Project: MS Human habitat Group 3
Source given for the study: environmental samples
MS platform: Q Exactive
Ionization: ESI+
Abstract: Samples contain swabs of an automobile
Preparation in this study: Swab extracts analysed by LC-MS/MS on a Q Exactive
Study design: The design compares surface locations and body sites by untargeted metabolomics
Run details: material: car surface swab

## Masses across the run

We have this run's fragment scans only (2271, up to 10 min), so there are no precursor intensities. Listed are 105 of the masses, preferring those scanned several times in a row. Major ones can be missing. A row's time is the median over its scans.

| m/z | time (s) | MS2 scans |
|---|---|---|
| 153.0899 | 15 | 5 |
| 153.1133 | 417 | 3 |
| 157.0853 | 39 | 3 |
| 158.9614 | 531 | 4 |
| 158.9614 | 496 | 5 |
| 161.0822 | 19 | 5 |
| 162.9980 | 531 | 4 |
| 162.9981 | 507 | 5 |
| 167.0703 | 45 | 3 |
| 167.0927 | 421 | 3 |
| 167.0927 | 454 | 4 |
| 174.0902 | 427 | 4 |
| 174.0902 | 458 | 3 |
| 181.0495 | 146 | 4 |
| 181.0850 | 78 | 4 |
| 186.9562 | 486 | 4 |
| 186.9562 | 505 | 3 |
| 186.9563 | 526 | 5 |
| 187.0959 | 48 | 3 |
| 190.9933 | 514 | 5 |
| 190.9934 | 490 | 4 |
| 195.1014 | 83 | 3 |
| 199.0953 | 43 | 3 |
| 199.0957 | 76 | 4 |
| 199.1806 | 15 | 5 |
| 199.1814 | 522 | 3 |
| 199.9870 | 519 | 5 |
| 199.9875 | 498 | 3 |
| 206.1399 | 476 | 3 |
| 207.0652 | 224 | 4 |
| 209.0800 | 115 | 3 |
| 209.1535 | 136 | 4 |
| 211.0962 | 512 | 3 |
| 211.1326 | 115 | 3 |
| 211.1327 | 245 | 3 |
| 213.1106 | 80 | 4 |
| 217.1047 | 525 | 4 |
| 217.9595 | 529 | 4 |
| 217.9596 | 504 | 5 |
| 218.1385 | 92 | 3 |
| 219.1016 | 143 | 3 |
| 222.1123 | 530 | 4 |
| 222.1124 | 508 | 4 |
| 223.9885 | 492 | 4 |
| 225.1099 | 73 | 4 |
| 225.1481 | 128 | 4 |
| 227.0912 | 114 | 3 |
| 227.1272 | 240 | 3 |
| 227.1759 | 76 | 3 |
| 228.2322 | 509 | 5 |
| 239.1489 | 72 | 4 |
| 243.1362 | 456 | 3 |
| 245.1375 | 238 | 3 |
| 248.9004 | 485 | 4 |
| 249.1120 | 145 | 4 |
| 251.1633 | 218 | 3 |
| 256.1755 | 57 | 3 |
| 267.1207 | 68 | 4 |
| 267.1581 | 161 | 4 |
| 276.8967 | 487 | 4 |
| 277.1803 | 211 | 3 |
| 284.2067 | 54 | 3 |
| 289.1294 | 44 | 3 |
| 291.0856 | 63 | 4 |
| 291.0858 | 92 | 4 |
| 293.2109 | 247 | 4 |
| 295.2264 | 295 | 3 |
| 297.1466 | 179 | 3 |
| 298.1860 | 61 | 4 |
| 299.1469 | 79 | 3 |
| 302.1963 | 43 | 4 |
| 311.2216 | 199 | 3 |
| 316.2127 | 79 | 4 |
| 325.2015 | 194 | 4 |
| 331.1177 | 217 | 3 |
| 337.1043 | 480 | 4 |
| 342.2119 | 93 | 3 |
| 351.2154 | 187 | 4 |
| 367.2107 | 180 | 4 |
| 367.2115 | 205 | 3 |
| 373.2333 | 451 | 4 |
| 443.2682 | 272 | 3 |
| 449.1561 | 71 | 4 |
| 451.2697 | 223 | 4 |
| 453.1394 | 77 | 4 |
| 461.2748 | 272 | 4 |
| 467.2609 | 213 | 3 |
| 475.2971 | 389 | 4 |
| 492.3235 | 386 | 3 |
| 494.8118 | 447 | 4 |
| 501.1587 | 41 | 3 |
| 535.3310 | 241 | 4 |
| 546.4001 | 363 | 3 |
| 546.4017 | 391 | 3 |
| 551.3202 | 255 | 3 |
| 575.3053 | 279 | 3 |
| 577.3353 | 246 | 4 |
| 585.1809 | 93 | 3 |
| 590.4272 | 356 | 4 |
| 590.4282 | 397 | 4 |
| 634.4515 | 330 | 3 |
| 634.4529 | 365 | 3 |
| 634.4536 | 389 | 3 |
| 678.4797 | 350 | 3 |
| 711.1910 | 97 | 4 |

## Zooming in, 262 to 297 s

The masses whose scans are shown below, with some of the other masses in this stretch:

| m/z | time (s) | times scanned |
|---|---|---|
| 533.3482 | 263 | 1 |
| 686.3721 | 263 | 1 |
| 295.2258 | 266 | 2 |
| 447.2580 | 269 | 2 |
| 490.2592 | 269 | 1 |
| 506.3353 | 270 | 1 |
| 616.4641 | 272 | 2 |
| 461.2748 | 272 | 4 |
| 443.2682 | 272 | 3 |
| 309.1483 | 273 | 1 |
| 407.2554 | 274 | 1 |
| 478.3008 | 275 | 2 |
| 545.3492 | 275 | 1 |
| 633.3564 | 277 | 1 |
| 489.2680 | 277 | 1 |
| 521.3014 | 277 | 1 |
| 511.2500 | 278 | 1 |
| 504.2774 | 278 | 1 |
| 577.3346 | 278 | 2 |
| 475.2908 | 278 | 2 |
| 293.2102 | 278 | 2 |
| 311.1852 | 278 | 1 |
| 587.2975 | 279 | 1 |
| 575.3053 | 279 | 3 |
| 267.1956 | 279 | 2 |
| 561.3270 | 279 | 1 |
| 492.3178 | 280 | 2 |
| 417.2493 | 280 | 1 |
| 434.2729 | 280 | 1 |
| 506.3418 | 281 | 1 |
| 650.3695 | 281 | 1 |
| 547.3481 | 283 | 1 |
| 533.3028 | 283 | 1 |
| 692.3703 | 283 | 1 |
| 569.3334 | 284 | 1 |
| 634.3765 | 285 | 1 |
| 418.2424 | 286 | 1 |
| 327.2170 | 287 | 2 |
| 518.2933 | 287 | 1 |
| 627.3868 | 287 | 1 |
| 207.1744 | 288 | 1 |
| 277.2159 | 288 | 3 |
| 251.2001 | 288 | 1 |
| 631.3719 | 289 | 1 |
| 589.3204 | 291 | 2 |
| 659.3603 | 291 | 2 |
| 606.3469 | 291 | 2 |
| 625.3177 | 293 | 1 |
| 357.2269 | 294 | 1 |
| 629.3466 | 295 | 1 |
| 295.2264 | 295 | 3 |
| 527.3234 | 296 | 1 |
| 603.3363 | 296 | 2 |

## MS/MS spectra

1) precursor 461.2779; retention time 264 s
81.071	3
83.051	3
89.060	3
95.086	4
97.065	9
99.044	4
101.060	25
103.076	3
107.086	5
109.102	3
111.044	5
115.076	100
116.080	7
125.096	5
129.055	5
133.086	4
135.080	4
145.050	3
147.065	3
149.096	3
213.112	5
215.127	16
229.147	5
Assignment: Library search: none. Formula: undetermined. By mass alone: 129.055 C6H9O3+, 115.076 C6H11O2+, 111.044 C6H7O2+, 101.060 C5H9O2+, 97.065 C6H9O+.

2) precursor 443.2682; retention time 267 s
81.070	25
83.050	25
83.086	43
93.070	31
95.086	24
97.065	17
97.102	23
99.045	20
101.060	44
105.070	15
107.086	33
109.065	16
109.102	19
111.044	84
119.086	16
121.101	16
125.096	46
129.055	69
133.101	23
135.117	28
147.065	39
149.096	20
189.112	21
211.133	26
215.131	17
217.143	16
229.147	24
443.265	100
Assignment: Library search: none. Ranked ion formulas (unconfirmed): C21H39N4O4S+, score 0.22. By mass alone: 149.096 C10H13O+, 147.065 C6H11O4+, 135.117 C10H15+, 129.055 C6H9O3+, 121.101 C9H13+, 119.086 C9H11+, 111.044 C6H7O2+, 109.102 C8H13+, 109.065 C7H9O+, 107.086 C8H11+, 105.070 C8H9+, 101.060 C5H9O2+, 99.045 C5H7O2+, 97.102 C7H13+, 97.065 C6H9O+, 95.086 C7H11+, 93.070 C7H9+, 83.086 C6H11+, 83.050 C5H7O+, 81.070 C6H9+.

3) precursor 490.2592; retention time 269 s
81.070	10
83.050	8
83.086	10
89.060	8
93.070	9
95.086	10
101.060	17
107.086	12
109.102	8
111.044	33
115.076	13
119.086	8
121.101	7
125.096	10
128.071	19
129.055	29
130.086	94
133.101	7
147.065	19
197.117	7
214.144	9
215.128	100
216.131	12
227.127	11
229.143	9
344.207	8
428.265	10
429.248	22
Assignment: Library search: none. Ranked ion formulas (unconfirmed): C30H36NO5+, score 0.63. If C30H36NO5+: assigned ions: 229.143 C12H21O4+, 227.127 C12H19O4+, 215.128 C11H19O4+, 214.144 C11H20NO3+, 197.117 C11H17O3+, 147.065 C6H11O4+, 130.086 C6H12NO2+, 129.055 C6H9O3+, 128.071 C6H10NO2+, 121.101 C9H13+, 119.086 C9H11+, 115.076 C6H11O2+, 111.044 C6H7O2+, 109.102 C8H13+, 107.086 C8H11+, 101.060 C5H9O2+, 95.086 C7H11+, 93.070 C7H9+, 83.086 C6H11+, 83.050 C5H7O+, 81.070 C6H9+.

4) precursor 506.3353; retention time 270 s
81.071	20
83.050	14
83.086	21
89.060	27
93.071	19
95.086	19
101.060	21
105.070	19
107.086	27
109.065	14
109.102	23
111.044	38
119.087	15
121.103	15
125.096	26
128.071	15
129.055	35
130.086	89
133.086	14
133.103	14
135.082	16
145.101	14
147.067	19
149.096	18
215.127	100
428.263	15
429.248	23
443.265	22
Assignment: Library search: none. Formula: undetermined. By mass alone: 149.096 C10H13O+, 147.067 C7H7N4+, 145.101 C11H13+, 130.086 C6H12NO2+, 129.055 C6H9O3+, 128.071 C6H10NO2+, 111.044 C6H7O2+, 109.102 C8H13+, 109.065 C7H9O+, 107.086 C8H11+, 105.070 C8H9+, 101.060 C5H9O2+, 95.086 C7H11+, 89.060 C4H9O2+, 83.086 C6H11+, 83.050 C5H7O+, 81.071 C6H9+. Often a marker: 89.060 (polyethylene glycol unit); isomers are possible.

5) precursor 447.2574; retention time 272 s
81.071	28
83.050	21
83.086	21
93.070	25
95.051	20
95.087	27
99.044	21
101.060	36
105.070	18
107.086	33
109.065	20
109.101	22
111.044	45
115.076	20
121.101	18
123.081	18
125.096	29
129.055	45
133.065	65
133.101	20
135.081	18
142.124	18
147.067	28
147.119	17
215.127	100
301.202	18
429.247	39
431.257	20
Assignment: C22H39O9+; most likely C22H38O9 as [M+H]+. No structure assigned.
Possible structures for C22H38O9 [M+H]+ (probability):
  CC(C)(COCC(C)(C)COC(=O)CCCCC(=O)O)COC(=O)CCCCC(=O)O (in silico), p=14%
  CC(C)(CCOC(=O)CCCCC(=O)O)OCCC(C)(C)OC(=O)CCCCC(=O)O, p=5%
  not listed, p=81%
Peak formulas, by exact mass:
  81.071 = C6H9+
  83.050 = C5H7O+
  83.086 = C6H11+
  93.070 = C7H9+
  99.044 = C5H7O2+
  101.060 = C5H9O2+
  105.070 = C8H9+
  107.086 = C8H11+
  109.065 = C7H9O+
  109.101 = C8H13+
  111.044 = C6H7O2+
  115.076 = C6H11O2+
  121.101 = C9H13+
  129.055 = C6H9O3+
  133.065 = C9H9O+
  215.127 = C11H19O4+
  301.202 = C16H29O5+ (C6H10O4 lost)

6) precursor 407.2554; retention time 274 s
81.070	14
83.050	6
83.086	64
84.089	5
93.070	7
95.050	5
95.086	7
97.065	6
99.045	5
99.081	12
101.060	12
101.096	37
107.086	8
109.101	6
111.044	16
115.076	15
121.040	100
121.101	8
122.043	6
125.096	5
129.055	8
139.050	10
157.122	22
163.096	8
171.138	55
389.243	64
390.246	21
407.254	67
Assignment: Ion formula probably C22H35N2O5+. This scan alone may not settle the call.
Peak formulas, by exact mass:
  81.070 = C6H9+
  83.050 = C5H7O+
  83.086 = C6H11+
  93.070 = C7H9+
  95.050 = C6H7O+
  95.086 = C7H11+
  97.065 = C6H9O+
  99.045 = C5H7O2+
  99.081 = C6H11O+
  101.060 = C5H9O2+
  101.096 = C6H13O+
  107.086 = C8H11+
  109.101 = C8H13+
  111.044 = C6H7O2+
  115.076 = C6H11O2+
  121.040 = C6H5N2O+
  121.101 = C9H13+
  129.055 = C6H9O3+
  139.050 = C6H7N2O2+
  157.122 = C9H17O2+
  163.096 = C7H15O4+
  171.138 = C10H19O2+
  389.243 = C22H33N2O4+ (H2O lost)
  407.254 = C22H35N2O5+ (precursor)

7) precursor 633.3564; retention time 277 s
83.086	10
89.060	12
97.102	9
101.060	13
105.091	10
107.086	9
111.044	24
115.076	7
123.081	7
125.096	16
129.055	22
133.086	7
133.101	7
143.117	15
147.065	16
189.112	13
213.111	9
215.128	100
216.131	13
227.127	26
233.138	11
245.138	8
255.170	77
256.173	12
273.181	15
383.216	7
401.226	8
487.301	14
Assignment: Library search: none. Formula: undetermined. By mass alone: 147.065 C6H11O4+, 129.055 C6H9O3+, 115.076 C6H11O2+, 111.044 C6H7O2+, 107.086 C8H11+, 105.091 C5H13O2+, 101.060 C5H9O2+, 97.102 C7H13+, 89.060 C4H9O2+, 83.086 C6H11+.

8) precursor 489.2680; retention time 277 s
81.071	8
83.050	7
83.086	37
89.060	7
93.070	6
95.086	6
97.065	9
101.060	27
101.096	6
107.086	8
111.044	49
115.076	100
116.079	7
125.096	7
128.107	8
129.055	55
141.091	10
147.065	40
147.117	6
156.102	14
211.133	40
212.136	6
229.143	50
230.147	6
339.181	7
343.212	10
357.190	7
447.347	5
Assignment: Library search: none. Formula: undetermined. Mass differences fit C6H10O4 to 343.212. By mass alone: 156.102 C8H14NO2+, 147.117 C11H15+, 147.065 C6H11O4+, 141.091 C8H13O2+, 129.055 C6H9O3+, 128.107 C7H14NO+, 115.076 C6H11O2+, 111.044 C6H7O2+, 107.086 C8H11+, 101.096 C6H13O+, 101.060 C5H9O2+, 97.065 C6H9O+, 95.086 C7H11+, 93.070 C7H9+, 89.060 C4H9O2+, 83.086 C6H11+, 83.050 C5H7O+, 81.071 C6H9+.

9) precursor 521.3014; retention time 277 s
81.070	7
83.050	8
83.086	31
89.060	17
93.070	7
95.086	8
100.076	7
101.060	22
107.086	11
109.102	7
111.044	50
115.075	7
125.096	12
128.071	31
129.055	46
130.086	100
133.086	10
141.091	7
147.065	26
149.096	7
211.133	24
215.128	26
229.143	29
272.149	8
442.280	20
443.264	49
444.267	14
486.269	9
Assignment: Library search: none. Formula: undetermined. By mass alone: 149.096 C10H13O+, 147.065 C6H11O4+, 141.091 C8H13O2+, 130.086 C6H12NO2+, 129.055 C6H9O3+, 128.071 C6H10NO2+, 115.075 C6H11O2+, 111.044 C6H7O2+, 109.102 C8H13+, 107.086 C8H11+, 101.060 C5H9O2+, 100.076 C5H10NO+, 95.086 C7H11+, 93.070 C7H9+, 89.060 C4H9O2+, 83.086 C6H11+, 83.050 C5H7O+, 81.070 C6H9+. Often a marker: 89.060 (polyethylene glycol unit); isomers are possible.

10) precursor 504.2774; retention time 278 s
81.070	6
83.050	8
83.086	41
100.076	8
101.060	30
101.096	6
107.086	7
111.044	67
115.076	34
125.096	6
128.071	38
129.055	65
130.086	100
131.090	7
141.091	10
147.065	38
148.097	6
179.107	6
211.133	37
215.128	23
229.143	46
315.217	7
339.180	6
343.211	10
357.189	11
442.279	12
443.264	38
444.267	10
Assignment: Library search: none. Ranked ion formulas (unconfirmed): C28H42NO5S+, score 0.84. If C28H42NO5S+: assigned product ions: 443.264 C27H39O3S+, 442.279 C27H40NO2S+, 357.189 C22H29O2S+, 315.217 C17H31O5+, 229.143 C12H21O4+, 215.128 C11H19O4+, 211.133 C12H19O3+, 179.107 C11H15O2+, 148.097 C6H14NO3+, 147.065 C6H11O4+, 141.091 C8H13O2+, 130.086 C6H12NO2+, 129.055 C6H9O3+, 128.071 C6H10NO2+, 115.076 C6H11O2+, 111.044 C6H7O2+, 107.086 C8H11+, 101.096 C6H13O+, 101.060 C5H9O2+, 100.076 C5H10NO+, 83.086 C6H11+, 83.050 C5H7O+, 81.070 C6H9+.

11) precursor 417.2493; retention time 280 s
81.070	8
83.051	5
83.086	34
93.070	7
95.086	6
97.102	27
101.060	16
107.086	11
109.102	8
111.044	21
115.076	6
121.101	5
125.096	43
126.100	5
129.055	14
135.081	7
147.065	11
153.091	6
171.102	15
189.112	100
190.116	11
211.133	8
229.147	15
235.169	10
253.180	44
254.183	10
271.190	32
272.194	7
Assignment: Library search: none. Ranked ion formulas (unconfirmed): C22H33N4O4+, score 0.55; C21H37O8+, score 0.44. Top candidate: [M+H]+ of C22H32N4O4. If C22H33N4O4+: peaks explained: 271.190 C15H27O4+, 253.180 C15H25O3+, 235.169 C15H23O2+, 211.133 C12H19O3+, 189.112 C9H17O4+, 171.102 C9H15O3+, 153.091 C9H13O2+, 147.065 C6H11O4+, 129.055 C6H9O3+, 121.101 C9H13+, 115.076 C6H11O2+, 111.044 C6H7O2+, 109.102 C8H13+, 107.086 C8H11+, 101.060 C5H9O2+, 97.102 C7H13+, 95.086 C7H11+, 93.070 C7H9+, 83.086 C6H11+, 81.070 C6H9+.

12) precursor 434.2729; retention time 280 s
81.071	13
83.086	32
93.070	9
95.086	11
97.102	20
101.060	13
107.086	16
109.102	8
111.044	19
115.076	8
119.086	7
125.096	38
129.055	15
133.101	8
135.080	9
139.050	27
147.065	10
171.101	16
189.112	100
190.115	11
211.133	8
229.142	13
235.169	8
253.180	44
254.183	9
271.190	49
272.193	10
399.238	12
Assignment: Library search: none. Formula: undetermined. By mass alone: 139.050 C6H7N2O2+, 129.055 C6H9O3+, 119.086 C9H11+, 115.076 C6H11O2+, 111.044 C6H7O2+, 109.102 C8H13+, 107.086 C8H11+, 101.060 C5H9O2+, 97.102 C7H13+, 95.086 C7H11+, 93.070 C7H9+, 83.086 C6H11+, 81.071 C6H9+.

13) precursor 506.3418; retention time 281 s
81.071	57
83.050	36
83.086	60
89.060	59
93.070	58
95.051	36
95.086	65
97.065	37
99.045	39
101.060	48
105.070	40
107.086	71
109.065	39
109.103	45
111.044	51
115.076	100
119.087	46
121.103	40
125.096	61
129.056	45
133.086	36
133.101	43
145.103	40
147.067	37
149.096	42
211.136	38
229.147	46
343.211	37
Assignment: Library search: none. Formula: undetermined. By mass alone: 149.096 C10H13O+, 147.067 C7H7N4+, 115.076 C6H11O2+, 111.044 C6H7O2+, 109.065 C7H9O+, 107.086 C8H11+, 105.070 C8H9+, 101.060 C5H9O2+, 99.045 C5H7O2+, 97.065 C6H9O+, 95.086 C7H11+, 93.070 C7H9+, 89.060 C4H9O2+, 83.086 C6H11+, 83.050 C5H7O+. Often a marker: 89.060 (polyethylene glycol unit); isomers are possible.

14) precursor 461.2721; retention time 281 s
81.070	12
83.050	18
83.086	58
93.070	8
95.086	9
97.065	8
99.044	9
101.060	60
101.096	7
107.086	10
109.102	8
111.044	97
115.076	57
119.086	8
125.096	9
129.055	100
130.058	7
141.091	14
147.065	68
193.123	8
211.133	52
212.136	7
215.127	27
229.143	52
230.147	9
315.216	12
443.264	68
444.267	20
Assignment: C23H41O9+; most likely C23H40O9 as [M+H]+. No structure assigned.
Peak formulas, by exact mass:
  81.070 = C6H9+
  83.050 = C5H7O+
  83.086 = C6H11+
  93.070 = C7H9+
  95.086 = C7H11+
  97.065 = C6H9O+
  99.044 = C5H7O2+
  101.060 = C5H9O2+
  101.096 = C6H13O+
  107.086 = C8H11+
  109.102 = C8H13+
  111.044 = C6H7O2+
  115.076 = C6H11O2+
  119.086 = C9H11+
  129.055 = C6H9O3+
  141.091 = C8H13O2+
  147.065 = C6H11O4+
  193.123 = C12H17O2+
  211.133 = C12H19O3+
  215.127 = C11H19O4+
  229.143 = C12H21O4+
  315.216 = C17H31O5+ (C6H10O4 lost)
  443.264 = C23H39O8+ (H2O lost)

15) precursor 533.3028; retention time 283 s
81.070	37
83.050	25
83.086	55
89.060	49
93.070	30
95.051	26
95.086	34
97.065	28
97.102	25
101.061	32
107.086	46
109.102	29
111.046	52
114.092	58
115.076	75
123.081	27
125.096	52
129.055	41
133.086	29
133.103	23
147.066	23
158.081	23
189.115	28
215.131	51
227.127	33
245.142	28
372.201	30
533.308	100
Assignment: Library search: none. Formula: undetermined. By mass alone: 158.081 C7H12NO3+, 147.066 C6H11O4+, 129.055 C6H9O3+, 115.076 C6H11O2+, 114.092 C6H12NO+, 109.102 C8H13+, 107.086 C8H11+, 97.102 C7H13+, 97.065 C6H9O+, 95.086 C7H11+, 93.070 C7H9+, 89.060 C4H9O2+, 83.086 C6H11+, 83.050 C5H7O+, 81.070 C6H9+. Often a marker: 89.060 (polyethylene glycol unit); isomers are possible.

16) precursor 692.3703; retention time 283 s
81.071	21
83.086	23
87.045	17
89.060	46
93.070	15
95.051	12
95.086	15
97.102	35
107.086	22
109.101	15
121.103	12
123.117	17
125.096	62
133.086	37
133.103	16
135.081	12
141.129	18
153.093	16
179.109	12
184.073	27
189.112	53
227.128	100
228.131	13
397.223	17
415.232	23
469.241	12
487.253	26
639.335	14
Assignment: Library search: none. Formula: undetermined. By mass alone: 123.117 C9H15+, 109.101 C8H13+, 107.086 C8H11+, 97.102 C7H13+, 95.086 C7H11+, 93.070 C7H9+, 89.060 C4H9O2+, 87.045 C4H7O2+, 83.086 C6H11+, 81.071 C6H9+. Often a marker: 89.060 (polyethylene glycol unit); isomers are possible.

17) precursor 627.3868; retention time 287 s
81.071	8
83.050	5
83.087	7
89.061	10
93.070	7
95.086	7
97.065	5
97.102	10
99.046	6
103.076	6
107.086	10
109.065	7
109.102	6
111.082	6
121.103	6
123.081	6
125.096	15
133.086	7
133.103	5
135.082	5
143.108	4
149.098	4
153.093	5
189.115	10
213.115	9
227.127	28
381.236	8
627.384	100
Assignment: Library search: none. Formula: undetermined. By mass alone: 109.102 C8H13+, 109.065 C7H9O+, 107.086 C8H11+, 103.076 C5H11O2+, 97.102 C7H13+, 97.065 C6H9O+, 95.086 C7H11+, 93.070 C7H9+, 83.050 C5H7O+.

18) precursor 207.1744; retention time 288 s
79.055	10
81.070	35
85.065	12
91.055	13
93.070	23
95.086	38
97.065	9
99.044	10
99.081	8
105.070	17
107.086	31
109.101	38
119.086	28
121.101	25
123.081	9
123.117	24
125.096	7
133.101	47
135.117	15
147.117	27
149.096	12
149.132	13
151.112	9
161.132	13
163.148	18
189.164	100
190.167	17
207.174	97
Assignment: The ion is C14H23O+.
Peak formulas, by exact mass:
  79.055 = C6H7+ (C8H16O lost)
  81.070 = C6H9+ (C8H14O lost)
  85.065 = C5H9O+ (C9H14 lost)
  91.055 = C7H7+ (C7H16O lost)
  93.070 = C7H9+ (C7H14O lost)
  95.086 = C7H11+ (C7H12O lost)
  97.065 = C6H9O+ (C8H14 lost)
  99.081 = C6H11O+ (C8H12 lost)
  105.070 = C8H9+ (C6H14O lost)
  107.086 = C8H11+ (C6H12O lost)
  109.101 = C8H13+ (C6H10O lost)
  119.086 = C9H11+ (C5H12O lost)
  121.101 = C9H13+ (C5H10O lost)
  123.117 = C9H15+ (C5H8O lost)
  135.117 = C10H15+ (C4H8O lost)
  147.117 = C11H15+ (C3H8O lost)
  149.096 = C10H13O+ (C4H10 lost)
  149.132 = C11H17+ (C3H6O lost)
  151.112 = C10H15O+ (C4H8 lost)
  161.132 = C12H17+ (C2H6O lost)
  163.148 = C12H19+ (C2H4O lost)
  189.164 = C14H21+ (H2O lost)
  207.174 = C14H23O+ (precursor)

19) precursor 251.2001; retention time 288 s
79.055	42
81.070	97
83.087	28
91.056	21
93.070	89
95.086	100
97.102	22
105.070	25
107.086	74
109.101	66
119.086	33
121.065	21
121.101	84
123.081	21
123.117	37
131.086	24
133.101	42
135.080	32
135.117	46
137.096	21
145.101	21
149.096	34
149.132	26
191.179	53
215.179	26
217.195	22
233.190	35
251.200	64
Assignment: The ion is C16H27O2+.
Peak formulas, by exact mass:
  79.055 = C6H7+ (C10H20O2 lost)
  81.070 = C6H9+ (C10H18O2 lost)
  93.070 = C7H9+ (C9H18O2 lost)
  95.086 = C7H11+ (C9H16O2 lost)
  97.102 = C7H13+ (C9H14O2 lost)
  105.070 = C8H9+ (C8H18O2 lost)
  107.086 = C8H11+ (C8H16O2 lost)
  109.101 = C8H13+ (C8H14O2 lost)
  119.086 = C9H11+ (C7H16O2 lost)
  121.065 = C8H9O+ (C8H18O lost)
  121.101 = C9H13+ (C7H14O2 lost)
  123.117 = C9H15+ (C7H12O2 lost)
  131.086 = C10H11+
  135.117 = C10H15+ (C6H12O2 lost)
  137.096 = C9H13O+ (C7H14O lost)
  149.096 = C10H13O+ (C6H14O lost)
  149.132 = C11H17+ (C5H10O2 lost)
  191.179 = C14H23+ (C2H4O2 lost)
  215.179 = C16H23+ (2 H2O lost)
  233.190 = C16H25O+ (H2O lost)
  251.200 = C16H27O2+ (precursor)

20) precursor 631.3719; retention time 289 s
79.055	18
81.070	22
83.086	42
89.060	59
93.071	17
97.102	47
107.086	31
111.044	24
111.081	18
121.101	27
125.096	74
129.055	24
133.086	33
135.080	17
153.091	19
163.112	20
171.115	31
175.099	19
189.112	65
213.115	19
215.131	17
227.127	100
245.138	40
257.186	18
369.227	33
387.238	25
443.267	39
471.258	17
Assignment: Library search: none. Formula: undetermined. By mass alone: 163.112 C11H15O+, 129.055 C6H9O3+, 121.101 C9H13+, 111.081 C7H11O+, 111.044 C6H7O2+, 107.086 C8H11+, 97.102 C7H13+, 89.060 C4H9O2+, 83.086 C6H11+, 81.070 C6H9+, 79.055 C6H7+. Often a marker: 89.060 (polyethylene glycol unit); isomers are possible.

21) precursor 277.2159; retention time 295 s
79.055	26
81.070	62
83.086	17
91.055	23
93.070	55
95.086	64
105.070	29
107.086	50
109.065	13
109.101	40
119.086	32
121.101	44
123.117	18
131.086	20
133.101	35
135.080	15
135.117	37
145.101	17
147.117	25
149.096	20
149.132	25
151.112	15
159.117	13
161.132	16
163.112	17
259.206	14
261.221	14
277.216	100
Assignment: The ion is C18H29O2+.
Peak formulas, by exact mass:
  79.055 = C6H7+ (C12H22O2 lost)
  81.070 = C6H9+ (C12H20O2 lost)
  83.086 = C6H11+ (C12H18O2 lost)
  91.055 = C7H7+ (C11H22O2 lost)
  93.070 = C7H9+ (C11H20O2 lost)
  95.086 = C7H11+ (C11H18O2 lost)
  105.070 = C8H9+ (C10H20O2 lost)
  107.086 = C8H11+ (C10H18O2 lost)
  109.065 = C7H9O+ (C11H20O lost)
  109.101 = C8H13+ (C10H16O2 lost)
  119.086 = C9H11+ (C9H18O2 lost)
  121.101 = C9H13+ (C9H16O2 lost)
  123.117 = C9H15+ (C9H14O2 lost)
  131.086 = C10H11+ (C8H18O2 lost)
  135.117 = C10H15+ (C8H14O2 lost)
  145.101 = C11H13+ (C7H16O2 lost)
  147.117 = C11H15+ (C7H14O2 lost)
  149.096 = C10H13O+ (C8H16O lost)
  149.132 = C11H17+ (C7H12O2 lost)
  151.112 = C10H15O+ (C8H14O lost)
  159.117 = C12H15+ (C6H14O2 lost)
  161.132 = C12H17+ (C6H12O2 lost)
  163.112 = C11H15O+ (C7H14O lost)
  259.206 = C18H27O+ (H2O lost)
  277.216 = C18H29O2+ (precursor)

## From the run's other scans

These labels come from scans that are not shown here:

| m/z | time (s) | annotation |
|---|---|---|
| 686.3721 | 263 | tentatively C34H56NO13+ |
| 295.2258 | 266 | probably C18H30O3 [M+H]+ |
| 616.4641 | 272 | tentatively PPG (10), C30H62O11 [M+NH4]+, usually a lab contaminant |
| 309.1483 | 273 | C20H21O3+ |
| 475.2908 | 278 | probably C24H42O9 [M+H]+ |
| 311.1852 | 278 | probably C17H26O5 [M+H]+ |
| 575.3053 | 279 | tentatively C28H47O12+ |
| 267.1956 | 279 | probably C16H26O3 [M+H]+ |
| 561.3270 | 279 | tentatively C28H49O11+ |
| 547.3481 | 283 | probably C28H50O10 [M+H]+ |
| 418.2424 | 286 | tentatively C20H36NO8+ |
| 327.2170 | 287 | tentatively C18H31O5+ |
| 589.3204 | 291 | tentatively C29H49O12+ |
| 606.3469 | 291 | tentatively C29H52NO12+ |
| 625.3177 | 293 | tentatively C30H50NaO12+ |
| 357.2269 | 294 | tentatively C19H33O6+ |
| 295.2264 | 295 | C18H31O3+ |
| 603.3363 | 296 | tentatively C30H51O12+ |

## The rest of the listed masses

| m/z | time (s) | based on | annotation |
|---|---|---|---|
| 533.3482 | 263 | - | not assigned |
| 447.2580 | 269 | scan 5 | probably C22H38O9 [M+H]+ |
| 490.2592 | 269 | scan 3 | not assigned |
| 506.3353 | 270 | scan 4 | not assigned |
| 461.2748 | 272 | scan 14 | probably C23H40O9 [M+H]+ |
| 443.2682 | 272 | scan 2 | not assigned |
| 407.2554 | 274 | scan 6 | tentatively C22H35N2O5+ |
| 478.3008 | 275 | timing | probably [M+NH4]+ of the molecule that gives 461.2748 (C23H40O9) |
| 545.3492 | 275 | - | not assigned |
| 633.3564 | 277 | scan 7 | not assigned |
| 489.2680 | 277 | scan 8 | not assigned |
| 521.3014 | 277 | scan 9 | not assigned |
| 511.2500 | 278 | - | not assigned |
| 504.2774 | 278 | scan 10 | not assigned |
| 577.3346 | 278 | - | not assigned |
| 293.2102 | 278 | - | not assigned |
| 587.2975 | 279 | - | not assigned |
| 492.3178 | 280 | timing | probably [M+NH4]+ of the molecule that gives 475.2908 (C24H42O9) |
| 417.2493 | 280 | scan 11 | not assigned |
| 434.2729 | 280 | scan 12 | not assigned |
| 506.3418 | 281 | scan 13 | not assigned |
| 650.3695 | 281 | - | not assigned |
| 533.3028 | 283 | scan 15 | not assigned |
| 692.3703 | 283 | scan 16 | not assigned |
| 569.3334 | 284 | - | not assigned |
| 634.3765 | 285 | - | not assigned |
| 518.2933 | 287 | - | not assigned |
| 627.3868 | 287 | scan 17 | not assigned |
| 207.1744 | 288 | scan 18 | C14H23O+ |
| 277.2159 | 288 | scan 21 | C18H29O2+ |
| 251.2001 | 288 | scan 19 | C16H27O2+ |
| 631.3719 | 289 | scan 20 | not assigned |
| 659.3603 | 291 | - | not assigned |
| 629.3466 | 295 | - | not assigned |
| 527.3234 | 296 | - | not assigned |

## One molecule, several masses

- At 272 s, 2 masses probably come from one molecule, C23H40O9: 461.2748 [M+H]+ and 478.3008 [M+NH4]+.
- At 278 s, 2 masses probably come from one molecule, C24H42O9: 475.2908 [M+H]+ and 492.3178 [M+NH4]+.